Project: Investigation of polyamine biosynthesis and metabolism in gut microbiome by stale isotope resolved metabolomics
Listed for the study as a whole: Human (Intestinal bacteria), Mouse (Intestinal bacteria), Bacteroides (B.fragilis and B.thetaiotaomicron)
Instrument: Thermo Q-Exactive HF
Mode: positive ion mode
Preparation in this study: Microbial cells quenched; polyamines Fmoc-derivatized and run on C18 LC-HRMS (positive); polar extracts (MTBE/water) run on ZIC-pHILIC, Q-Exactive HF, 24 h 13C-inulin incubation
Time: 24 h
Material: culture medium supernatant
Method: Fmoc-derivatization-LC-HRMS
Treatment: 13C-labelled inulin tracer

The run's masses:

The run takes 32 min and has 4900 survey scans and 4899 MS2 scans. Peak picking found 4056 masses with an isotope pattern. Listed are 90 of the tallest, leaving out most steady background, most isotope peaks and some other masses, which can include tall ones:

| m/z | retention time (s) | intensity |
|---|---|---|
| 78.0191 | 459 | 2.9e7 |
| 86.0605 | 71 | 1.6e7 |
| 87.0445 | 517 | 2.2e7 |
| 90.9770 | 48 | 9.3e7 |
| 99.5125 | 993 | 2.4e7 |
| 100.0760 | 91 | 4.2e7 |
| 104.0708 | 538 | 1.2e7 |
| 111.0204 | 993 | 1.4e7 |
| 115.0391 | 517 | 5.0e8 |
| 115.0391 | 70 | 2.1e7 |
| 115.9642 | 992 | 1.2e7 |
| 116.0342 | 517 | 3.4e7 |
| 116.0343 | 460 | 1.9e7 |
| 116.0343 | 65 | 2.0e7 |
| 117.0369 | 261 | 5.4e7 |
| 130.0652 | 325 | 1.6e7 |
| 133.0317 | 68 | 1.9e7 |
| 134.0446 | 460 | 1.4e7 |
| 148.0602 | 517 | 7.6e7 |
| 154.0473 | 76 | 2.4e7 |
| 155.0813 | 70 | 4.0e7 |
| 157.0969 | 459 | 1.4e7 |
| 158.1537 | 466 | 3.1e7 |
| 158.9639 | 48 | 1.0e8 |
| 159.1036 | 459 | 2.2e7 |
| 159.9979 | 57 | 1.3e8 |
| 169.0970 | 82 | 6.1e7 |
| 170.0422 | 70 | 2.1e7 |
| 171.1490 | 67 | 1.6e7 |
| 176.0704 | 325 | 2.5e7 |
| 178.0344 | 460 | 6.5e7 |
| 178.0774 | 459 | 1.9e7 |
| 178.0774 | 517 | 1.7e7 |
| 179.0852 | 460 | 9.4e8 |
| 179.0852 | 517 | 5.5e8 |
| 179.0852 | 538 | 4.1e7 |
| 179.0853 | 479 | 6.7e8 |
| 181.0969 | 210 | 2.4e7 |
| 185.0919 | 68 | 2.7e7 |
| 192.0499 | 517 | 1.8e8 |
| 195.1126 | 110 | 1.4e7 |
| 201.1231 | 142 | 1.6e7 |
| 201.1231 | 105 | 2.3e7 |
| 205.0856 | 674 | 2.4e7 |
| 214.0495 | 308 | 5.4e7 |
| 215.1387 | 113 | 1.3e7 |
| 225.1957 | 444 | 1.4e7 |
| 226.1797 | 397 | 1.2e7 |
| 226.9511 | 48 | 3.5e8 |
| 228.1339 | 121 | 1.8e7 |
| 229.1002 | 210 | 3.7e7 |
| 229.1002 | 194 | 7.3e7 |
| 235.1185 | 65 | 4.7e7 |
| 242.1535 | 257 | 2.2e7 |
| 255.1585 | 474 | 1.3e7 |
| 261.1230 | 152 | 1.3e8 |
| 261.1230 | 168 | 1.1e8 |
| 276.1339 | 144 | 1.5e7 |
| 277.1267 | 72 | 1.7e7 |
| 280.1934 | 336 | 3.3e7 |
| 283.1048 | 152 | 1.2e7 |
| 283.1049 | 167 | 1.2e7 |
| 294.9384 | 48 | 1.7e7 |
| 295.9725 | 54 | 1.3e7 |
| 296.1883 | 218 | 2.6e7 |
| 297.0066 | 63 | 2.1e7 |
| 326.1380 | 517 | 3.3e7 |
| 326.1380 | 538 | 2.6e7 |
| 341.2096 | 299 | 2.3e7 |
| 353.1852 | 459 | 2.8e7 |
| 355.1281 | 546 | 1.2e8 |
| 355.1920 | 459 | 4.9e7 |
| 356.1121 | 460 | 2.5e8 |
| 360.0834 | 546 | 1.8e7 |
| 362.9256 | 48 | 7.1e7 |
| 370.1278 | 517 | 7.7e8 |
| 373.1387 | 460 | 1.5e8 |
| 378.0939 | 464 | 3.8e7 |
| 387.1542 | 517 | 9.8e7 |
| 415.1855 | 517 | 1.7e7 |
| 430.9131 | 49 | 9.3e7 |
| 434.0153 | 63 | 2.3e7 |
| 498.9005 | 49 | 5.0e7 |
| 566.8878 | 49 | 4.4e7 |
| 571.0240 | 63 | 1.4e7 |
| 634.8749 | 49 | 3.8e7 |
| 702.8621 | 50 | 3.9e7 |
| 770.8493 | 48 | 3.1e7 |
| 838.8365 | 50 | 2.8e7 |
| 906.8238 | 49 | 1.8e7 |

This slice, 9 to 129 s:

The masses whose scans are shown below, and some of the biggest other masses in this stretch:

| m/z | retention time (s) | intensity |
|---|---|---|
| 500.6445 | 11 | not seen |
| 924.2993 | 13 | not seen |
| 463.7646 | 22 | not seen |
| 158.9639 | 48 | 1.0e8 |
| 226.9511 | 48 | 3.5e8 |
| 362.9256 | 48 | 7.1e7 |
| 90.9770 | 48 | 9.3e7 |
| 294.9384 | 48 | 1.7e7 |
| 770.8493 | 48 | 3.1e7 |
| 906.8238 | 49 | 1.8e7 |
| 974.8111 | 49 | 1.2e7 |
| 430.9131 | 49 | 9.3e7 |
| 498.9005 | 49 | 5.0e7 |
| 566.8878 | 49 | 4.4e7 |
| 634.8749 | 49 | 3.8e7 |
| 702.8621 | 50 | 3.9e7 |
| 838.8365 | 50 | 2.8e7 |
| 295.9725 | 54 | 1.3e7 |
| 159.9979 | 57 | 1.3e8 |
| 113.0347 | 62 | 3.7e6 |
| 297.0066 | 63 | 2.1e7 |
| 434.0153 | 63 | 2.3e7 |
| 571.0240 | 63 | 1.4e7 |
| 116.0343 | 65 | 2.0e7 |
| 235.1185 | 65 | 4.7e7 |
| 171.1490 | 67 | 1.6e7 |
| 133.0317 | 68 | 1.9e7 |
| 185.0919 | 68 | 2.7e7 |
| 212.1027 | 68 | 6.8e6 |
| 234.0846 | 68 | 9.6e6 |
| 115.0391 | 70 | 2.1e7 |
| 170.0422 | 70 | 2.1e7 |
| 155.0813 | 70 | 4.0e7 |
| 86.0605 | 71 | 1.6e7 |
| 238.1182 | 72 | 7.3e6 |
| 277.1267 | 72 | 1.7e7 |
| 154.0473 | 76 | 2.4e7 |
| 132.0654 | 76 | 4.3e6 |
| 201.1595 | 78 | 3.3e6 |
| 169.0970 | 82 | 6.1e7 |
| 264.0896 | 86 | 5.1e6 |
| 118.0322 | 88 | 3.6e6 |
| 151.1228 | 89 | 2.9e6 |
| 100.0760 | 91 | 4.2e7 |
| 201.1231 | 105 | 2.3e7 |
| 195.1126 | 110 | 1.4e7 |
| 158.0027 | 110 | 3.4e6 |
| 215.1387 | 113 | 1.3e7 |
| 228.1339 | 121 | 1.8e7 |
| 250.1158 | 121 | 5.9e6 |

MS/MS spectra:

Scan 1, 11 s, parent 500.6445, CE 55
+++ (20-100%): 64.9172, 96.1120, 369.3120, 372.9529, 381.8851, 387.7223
Likely inorganic or metal-containing ion. Confidence 0.65.

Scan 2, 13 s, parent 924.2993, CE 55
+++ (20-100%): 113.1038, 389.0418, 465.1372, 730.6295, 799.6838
Best ion formula, uncertain: C56H46NO12+.

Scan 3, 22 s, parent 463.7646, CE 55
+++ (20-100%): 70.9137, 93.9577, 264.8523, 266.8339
Likely inorganic or metal-containing ion. Confidence 0.65.

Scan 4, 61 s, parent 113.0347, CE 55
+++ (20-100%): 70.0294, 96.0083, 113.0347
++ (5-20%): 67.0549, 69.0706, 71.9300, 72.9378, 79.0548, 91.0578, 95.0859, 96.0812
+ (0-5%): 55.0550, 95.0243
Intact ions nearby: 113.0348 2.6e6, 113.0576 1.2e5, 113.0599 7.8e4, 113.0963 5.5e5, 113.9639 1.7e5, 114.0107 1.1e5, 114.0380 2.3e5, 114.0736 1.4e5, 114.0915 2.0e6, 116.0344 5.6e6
[M+H]+ of C4H4N2O2; best candidate, uncertain: Uracil, O=c1cc[nH]c(=O)[nH]1. The call may need more than this one scan. Confidence 0.53.
Peak assignments:
  70.0294: C3H4NO+ (loss of HNCO)
  95.0243: C4H3N2O+ (loss of H2O)
  96.0083: C4H2NO2+ (loss of NH3)
  113.0347: C4H5N2O2+ (precursor)
Possible structures for C4H4N2O2 [M+H]+ (probability):
  Uracil, O=c1cc[nH]c(=O)[nH]1: 0.53
  other: 0.47

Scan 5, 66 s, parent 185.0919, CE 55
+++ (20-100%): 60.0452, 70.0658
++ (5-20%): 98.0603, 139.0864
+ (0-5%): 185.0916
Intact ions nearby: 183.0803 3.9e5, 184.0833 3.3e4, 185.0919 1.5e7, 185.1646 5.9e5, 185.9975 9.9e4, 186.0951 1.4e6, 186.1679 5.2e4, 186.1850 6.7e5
Composition C8H13N2O3+; not identified further. Confidence 1.00. Class: Carboxylic acids and derivatives.
Peak assignments:
  60.0452: C2H6NO+
  70.0658: C4H8N+
  98.0603: C5H8NO+ (loss of C3H5NO2)
  139.0864: C7H11N2O+ (loss of CH2O2)
  185.0916: C8H13N2O3+ (precursor)
Possible structures for C8H12N2O3 [M+H]+ (probability):
  O=C1NC(CO)C(=O)N2CCCC12: 0.47
  other: 0.53

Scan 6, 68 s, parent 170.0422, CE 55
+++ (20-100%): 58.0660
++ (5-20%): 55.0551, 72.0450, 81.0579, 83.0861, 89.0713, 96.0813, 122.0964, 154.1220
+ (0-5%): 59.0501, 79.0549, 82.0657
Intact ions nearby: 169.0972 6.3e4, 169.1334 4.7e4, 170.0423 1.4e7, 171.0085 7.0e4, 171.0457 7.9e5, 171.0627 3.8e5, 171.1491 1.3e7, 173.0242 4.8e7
Likely formula C5H9NO4 ([M+Na]+, ion C5H9NNaO4+). Another ion of the same compound would help confirm this. Confidence 0.92.
Peak assignments:
  55.0551: C4H7+
  58.0660: C3H8N+
  59.0501: C3H7O+
  72.0450: C3H6NO+ (loss of C2H3NaO3)

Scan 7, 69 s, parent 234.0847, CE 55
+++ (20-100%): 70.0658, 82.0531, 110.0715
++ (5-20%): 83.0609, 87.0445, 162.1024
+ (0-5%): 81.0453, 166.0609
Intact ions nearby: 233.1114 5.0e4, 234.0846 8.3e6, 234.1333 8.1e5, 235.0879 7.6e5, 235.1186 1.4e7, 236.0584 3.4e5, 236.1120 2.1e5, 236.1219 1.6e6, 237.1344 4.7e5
Likely formula C9H13N3O3 ([M+Na]+, ion C9H13N3NaO3+). Confidence 0.91. Class: Carboxylic acids and derivatives. Another ion of the same compound would help confirm this.
Peak assignments:
  70.0658: C4H8N+
  81.0453: C4H5N2+
  83.0609: C4H7N2+
  87.0445: C4H7O2+
  110.0715: C5H8N3+
  166.0609: C7H8N3O2+ (loss of C2H5NaO)

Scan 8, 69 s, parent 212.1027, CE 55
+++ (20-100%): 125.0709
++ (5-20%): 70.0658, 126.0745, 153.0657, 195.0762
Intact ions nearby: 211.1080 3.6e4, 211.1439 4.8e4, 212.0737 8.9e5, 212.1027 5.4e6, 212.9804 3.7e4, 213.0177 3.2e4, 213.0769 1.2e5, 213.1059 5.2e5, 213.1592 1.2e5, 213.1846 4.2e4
Appears at about the same time as scan 7, and together they fit one molecule, C9H13N3O3, as [M+Na]+ there and [M+H]+ here. So this ion is probably C9H14N3O3+.
Peak assignments:
  70.0658: C4H8N+
  125.0709: C6H9N2O+ (loss of C3H5NO2)
  153.0657: C7H9N2O2+ (loss of C2H5NO)
  195.0762: C9H11N2O3+ (loss of NH3)
Possible structures for C9H13N3O3 [M+H]+ (probability):
  NC(=O)CC1NC(=O)C2CCCN2C1=O (in silico): 0.12
  other: 0.88

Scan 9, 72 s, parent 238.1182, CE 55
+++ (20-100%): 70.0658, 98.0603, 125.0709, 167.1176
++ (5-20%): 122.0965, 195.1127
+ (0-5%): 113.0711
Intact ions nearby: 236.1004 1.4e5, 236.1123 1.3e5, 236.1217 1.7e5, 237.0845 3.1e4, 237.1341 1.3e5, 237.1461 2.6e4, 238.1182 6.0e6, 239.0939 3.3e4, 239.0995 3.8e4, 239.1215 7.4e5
Composition C11H16N3O3+; not identified further. Confidence 0.91.
Peak assignments:
  70.0658: C4H8N+
  98.0603: C5H8NO+
  113.0711: C5H9N2O+
  122.0965: C8H12N+
  125.0709: C6H9N2O+
  167.1176: C9H15N2O+ (loss of C2HNO2)
  195.1127: C10H15N2O2+ (loss of HNCO)

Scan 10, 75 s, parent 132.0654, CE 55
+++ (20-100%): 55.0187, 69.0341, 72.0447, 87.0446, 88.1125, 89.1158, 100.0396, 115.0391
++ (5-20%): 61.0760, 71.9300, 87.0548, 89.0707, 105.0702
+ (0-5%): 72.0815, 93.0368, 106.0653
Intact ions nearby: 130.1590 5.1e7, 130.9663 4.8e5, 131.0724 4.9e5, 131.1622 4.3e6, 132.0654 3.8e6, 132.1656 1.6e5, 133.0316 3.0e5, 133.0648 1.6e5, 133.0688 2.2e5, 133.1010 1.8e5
Likely formula C5H9NO3 ([M+H]+, ion C5H10NO3+). Confidence 0.92.
Peak assignments:
  55.0187: C3H3O+ (loss of C2H7NO2)
  69.0341: C4H5O+ (loss of CH5NO2)
  72.0447: C3H6NO+ (loss of C2H4O2)
  87.0446: C4H7O2+ (loss of CH3NO)
  100.0396: C4H6NO2+ (loss of CH4O)
  115.0391: C5H7O3+ (loss of NH3)
Possible structures for C5H9NO3 [M+H]+ (probability):
  Methyl Succinamate, COC(=O)CCC(N)=O: 0.46
  other: 0.54

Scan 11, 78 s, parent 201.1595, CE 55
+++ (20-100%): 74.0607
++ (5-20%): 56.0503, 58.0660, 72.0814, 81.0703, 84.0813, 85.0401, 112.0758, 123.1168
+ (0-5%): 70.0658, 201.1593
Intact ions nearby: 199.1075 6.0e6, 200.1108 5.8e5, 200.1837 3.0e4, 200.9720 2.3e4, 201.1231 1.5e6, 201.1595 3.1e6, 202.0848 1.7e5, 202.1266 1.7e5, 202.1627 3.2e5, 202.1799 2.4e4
Likely formula C10H20N2O2 ([M+H]+, ion C10H21N2O2+). Confidence 0.94.
Peak assignments:
  56.0503: C3H6N+
  58.0660: C3H8N+
  70.0658: C4H8N+
  72.0814: C4H10N+
  74.0607: C3H8NO+
  81.0703: C6H9+
  84.0813: C5H10N+
  85.0401: C3H5N2O+
  112.0758: C6H10NO+ (loss of C4H11NO)
  123.1168: C9H15+ (loss of CH6N2O2)
  201.1593: C10H21N2O2+ (precursor)
Possible structures for C10H20N2O2 [M+H]+ (probability):
  N-(1-hydroxy-2,2,6,6-tetramethylpiperidin-4-yl)formamide, CC1(C)CC(NC=O)CC(C)(C)N1O: 0.46
  CC1C(=NO)CC(C)(C)N(O)C1(C)C: 0.07
  1-hydroxy-4-methanimidoyl-2,2,6,6-tetramethylpiperidin-4-ol, CC1(C)CC(O)(C=N)CC(C)(C)N1O: 0.06
  other: 0.41

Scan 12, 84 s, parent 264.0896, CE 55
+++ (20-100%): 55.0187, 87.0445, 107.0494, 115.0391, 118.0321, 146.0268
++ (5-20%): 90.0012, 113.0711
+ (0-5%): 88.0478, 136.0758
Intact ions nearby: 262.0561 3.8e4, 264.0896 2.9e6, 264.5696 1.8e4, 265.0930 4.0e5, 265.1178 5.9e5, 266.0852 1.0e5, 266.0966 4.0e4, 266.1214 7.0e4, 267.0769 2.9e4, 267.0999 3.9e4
Best ion formula, uncertain: C10H18NO5S+. Confidence 0.53.
Peak assignments:
  55.0187: C3H3O+
  87.0445: C4H7O2+
  90.0012: C2H4NOS+
  107.0494: C7H7O+
  115.0391: C5H7O3+
  118.0321: C4H8NOS+
  136.0758: C8H10NO+
  146.0268: C5H8NO2S+

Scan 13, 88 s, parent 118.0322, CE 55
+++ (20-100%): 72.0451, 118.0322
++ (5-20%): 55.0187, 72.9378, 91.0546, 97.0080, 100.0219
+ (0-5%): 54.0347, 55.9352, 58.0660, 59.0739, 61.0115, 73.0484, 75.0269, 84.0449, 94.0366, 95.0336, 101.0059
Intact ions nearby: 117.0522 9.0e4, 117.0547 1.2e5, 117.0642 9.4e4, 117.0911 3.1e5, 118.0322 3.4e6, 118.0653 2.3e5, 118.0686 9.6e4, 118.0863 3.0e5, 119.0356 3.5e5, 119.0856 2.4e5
Losses from the precursor: H2O to 100.0219. By mass alone: 84.0449 C4H6NO+.

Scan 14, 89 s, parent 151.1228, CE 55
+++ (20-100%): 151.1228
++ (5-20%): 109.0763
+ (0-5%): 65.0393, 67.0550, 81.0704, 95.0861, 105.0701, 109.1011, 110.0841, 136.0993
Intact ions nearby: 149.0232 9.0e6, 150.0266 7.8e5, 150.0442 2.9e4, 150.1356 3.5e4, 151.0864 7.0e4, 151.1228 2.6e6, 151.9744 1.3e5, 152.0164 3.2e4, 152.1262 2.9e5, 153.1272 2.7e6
Composition C9H15N2+; not identified further. Confidence 0.98.
Peak assignments:
  65.0393: C5H5+ (loss of C4H10N2)
  67.0550: C5H7+ (loss of C4H8N2)
  81.0704: C6H9+ (loss of C3H6N2)
  95.0861: C7H11+ (loss of C2H4N2)
  105.0701: C8H9+ (loss of CH6N2)
  109.0763: C6H9N2+ (loss of C3H6)
  109.1011: C8H13+ (loss of CH2N2)
  151.1228: C9H15N2+ (precursor)

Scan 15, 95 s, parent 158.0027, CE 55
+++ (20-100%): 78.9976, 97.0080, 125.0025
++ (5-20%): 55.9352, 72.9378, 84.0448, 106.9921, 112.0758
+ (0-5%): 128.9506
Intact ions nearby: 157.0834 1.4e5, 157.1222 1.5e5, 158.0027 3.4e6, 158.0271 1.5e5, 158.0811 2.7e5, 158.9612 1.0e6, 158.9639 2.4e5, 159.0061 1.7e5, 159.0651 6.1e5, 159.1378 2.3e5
Unassigned.

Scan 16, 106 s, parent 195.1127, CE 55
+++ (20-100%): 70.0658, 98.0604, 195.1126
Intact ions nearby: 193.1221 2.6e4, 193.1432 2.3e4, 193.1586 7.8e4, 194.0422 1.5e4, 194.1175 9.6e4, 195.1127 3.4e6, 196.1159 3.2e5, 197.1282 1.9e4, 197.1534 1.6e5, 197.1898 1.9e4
Composition C10H15N2O2+; not identified further. Confidence 1.00.
Peak assignments:
  70.0658: C4H8N+
  98.0604: C5H8NO+ (loss of C5H7NO)
  195.1126: C10H15N2O2+ (precursor)

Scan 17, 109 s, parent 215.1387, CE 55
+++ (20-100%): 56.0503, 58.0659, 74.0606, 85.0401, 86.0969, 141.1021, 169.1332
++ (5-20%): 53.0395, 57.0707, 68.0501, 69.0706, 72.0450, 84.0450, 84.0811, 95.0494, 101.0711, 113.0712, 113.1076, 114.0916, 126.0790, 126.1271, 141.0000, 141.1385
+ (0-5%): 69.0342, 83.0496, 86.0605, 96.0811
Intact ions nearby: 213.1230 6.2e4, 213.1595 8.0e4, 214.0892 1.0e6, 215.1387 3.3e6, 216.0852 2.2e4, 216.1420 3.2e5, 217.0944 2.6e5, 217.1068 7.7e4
Likely formula C10H18N2O3 ([M+H]+, ion C10H19N2O3+). Confidence 0.98.
Peak assignments:
  53.0395: C4H5+
  56.0503: C3H6N+
  57.0707: C4H9+
  58.0659: C3H8N+
  68.0501: C4H6N+
  69.0342: C4H5O+
  69.0706: C5H9+
  72.0450: C3H6NO+
  74.0606: C3H8NO+
  83.0496: C5H7O+
  84.0450: C4H6NO+
  84.0811: C5H10N+
  85.0401: C3H5N2O+
  86.0605: C4H8NO+
  86.0969: C5H12N+
  95.0494: C6H7O+
  96.0811: C6H10N+
  101.0711: C4H9N2O+
  113.0712: C5H9N2O+
  113.1076: C6H13N2+
  114.0916: C6H12NO+
  126.1271: C8H16N+ (loss of C2H3NO3)
  141.1021: C7H13N2O+ (loss of C3H6O2)
  141.1385: C8H17N2+ (loss of C2H2O3)
  169.1332: C9H17N2O+ (loss of CH2O2)

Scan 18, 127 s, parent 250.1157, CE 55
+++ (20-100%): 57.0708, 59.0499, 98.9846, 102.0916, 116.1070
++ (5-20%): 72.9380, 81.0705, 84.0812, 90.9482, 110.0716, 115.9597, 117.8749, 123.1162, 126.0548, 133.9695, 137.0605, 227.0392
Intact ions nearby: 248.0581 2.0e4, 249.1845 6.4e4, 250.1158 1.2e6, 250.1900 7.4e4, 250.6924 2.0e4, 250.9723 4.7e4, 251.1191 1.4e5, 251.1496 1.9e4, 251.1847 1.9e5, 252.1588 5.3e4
Likely formula C10H17N3O3 ([M+Na]+, ion C10H17N3NaO3+). Confidence 0.90. Class: Carboxylic acids and derivatives. Another ion of the same compound would help confirm this.
Peak assignments:
  57.0708: C4H9+
  59.0499: C3H7O+
  81.0705: C6H9+
  84.0812: C5H10N+
  102.0916: C5H12NO+
  110.0716: C5H8N3+
  116.1070: C6H14NO+
  123.1162: C9H15+
  126.0548: C6H8NO2+
  137.0605: C8H9O2+

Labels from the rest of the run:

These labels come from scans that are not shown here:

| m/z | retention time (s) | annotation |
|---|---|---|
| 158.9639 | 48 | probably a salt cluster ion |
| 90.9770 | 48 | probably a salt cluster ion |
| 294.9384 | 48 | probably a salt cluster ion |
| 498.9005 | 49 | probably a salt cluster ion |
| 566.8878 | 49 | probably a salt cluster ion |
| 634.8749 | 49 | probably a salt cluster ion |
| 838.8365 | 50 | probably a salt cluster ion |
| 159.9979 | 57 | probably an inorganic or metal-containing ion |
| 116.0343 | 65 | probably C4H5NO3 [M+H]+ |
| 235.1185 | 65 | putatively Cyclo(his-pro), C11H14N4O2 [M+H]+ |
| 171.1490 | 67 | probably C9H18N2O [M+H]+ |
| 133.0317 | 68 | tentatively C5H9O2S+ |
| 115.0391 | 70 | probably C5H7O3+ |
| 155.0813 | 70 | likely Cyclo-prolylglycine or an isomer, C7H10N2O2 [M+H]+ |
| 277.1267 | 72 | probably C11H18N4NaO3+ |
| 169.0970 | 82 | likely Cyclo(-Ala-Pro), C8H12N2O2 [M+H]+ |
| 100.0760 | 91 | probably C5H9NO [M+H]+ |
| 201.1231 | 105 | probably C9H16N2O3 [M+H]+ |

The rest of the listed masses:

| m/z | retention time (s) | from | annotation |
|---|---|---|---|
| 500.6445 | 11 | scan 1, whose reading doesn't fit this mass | unknown |
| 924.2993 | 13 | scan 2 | tentatively C56H46NO12+ (not in the survey scan, so doubtful) |
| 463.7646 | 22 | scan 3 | probably an inorganic or metal-containing ion (not in the survey scan, so doubtful) |
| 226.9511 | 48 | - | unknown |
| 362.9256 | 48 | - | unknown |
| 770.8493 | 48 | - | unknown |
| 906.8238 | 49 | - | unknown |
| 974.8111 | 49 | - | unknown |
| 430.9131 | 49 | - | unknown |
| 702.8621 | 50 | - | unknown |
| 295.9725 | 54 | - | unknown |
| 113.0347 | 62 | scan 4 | tentatively Uracil, C4H4N2O2 [M+H]+ |
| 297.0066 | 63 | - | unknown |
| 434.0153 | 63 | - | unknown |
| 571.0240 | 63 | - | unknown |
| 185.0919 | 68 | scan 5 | C8H13N2O3+ |
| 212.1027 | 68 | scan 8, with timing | probably [M+H]+ of the molecule that gives 234.0846 (C9H13N3O3) |
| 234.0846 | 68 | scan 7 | probably C9H13N3O3 [M+Na]+ |
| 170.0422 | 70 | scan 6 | probably C5H9NO4 [M+Na]+ |
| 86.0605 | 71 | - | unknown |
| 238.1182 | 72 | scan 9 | C11H16N3O3+ |
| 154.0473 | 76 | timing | probably [M+Na]+ of the molecule that gives 132.0654 (C5H9NO3) |
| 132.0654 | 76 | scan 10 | probably C5H9NO3 [M+H]+ |
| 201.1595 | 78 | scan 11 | probably C10H20N2O2 [M+H]+ |
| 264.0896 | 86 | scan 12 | tentatively C10H18NO5S+ |
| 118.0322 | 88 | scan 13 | unknown |
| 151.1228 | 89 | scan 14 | C9H15N2+ |
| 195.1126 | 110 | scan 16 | C10H15N2O2+ |
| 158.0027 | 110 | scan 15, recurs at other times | unknown (perhaps background, or a peak's tail) |
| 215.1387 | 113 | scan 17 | probably C10H18N2O3 [M+H]+ |
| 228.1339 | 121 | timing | probably [M+H]+ of the molecule that gives 250.1158 (C10H17N3O3) |
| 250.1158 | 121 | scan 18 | probably C10H17N3O3 [M+Na]+ |

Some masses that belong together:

- At 68 s, 2 masses probably come from one molecule, C9H13N3O3: 234.0846 [M+Na]+ and 212.1027 [M+H]+.
- At 76 s, 2 masses probably come from one molecule, C5H9NO3: 132.0654 [M+H]+ and 154.0473 [M+Na]+.
- At 121 s, 2 masses probably come from one molecule, C10H17N3O3: 250.1158 [M+Na]+ and 228.1339 [M+H]+.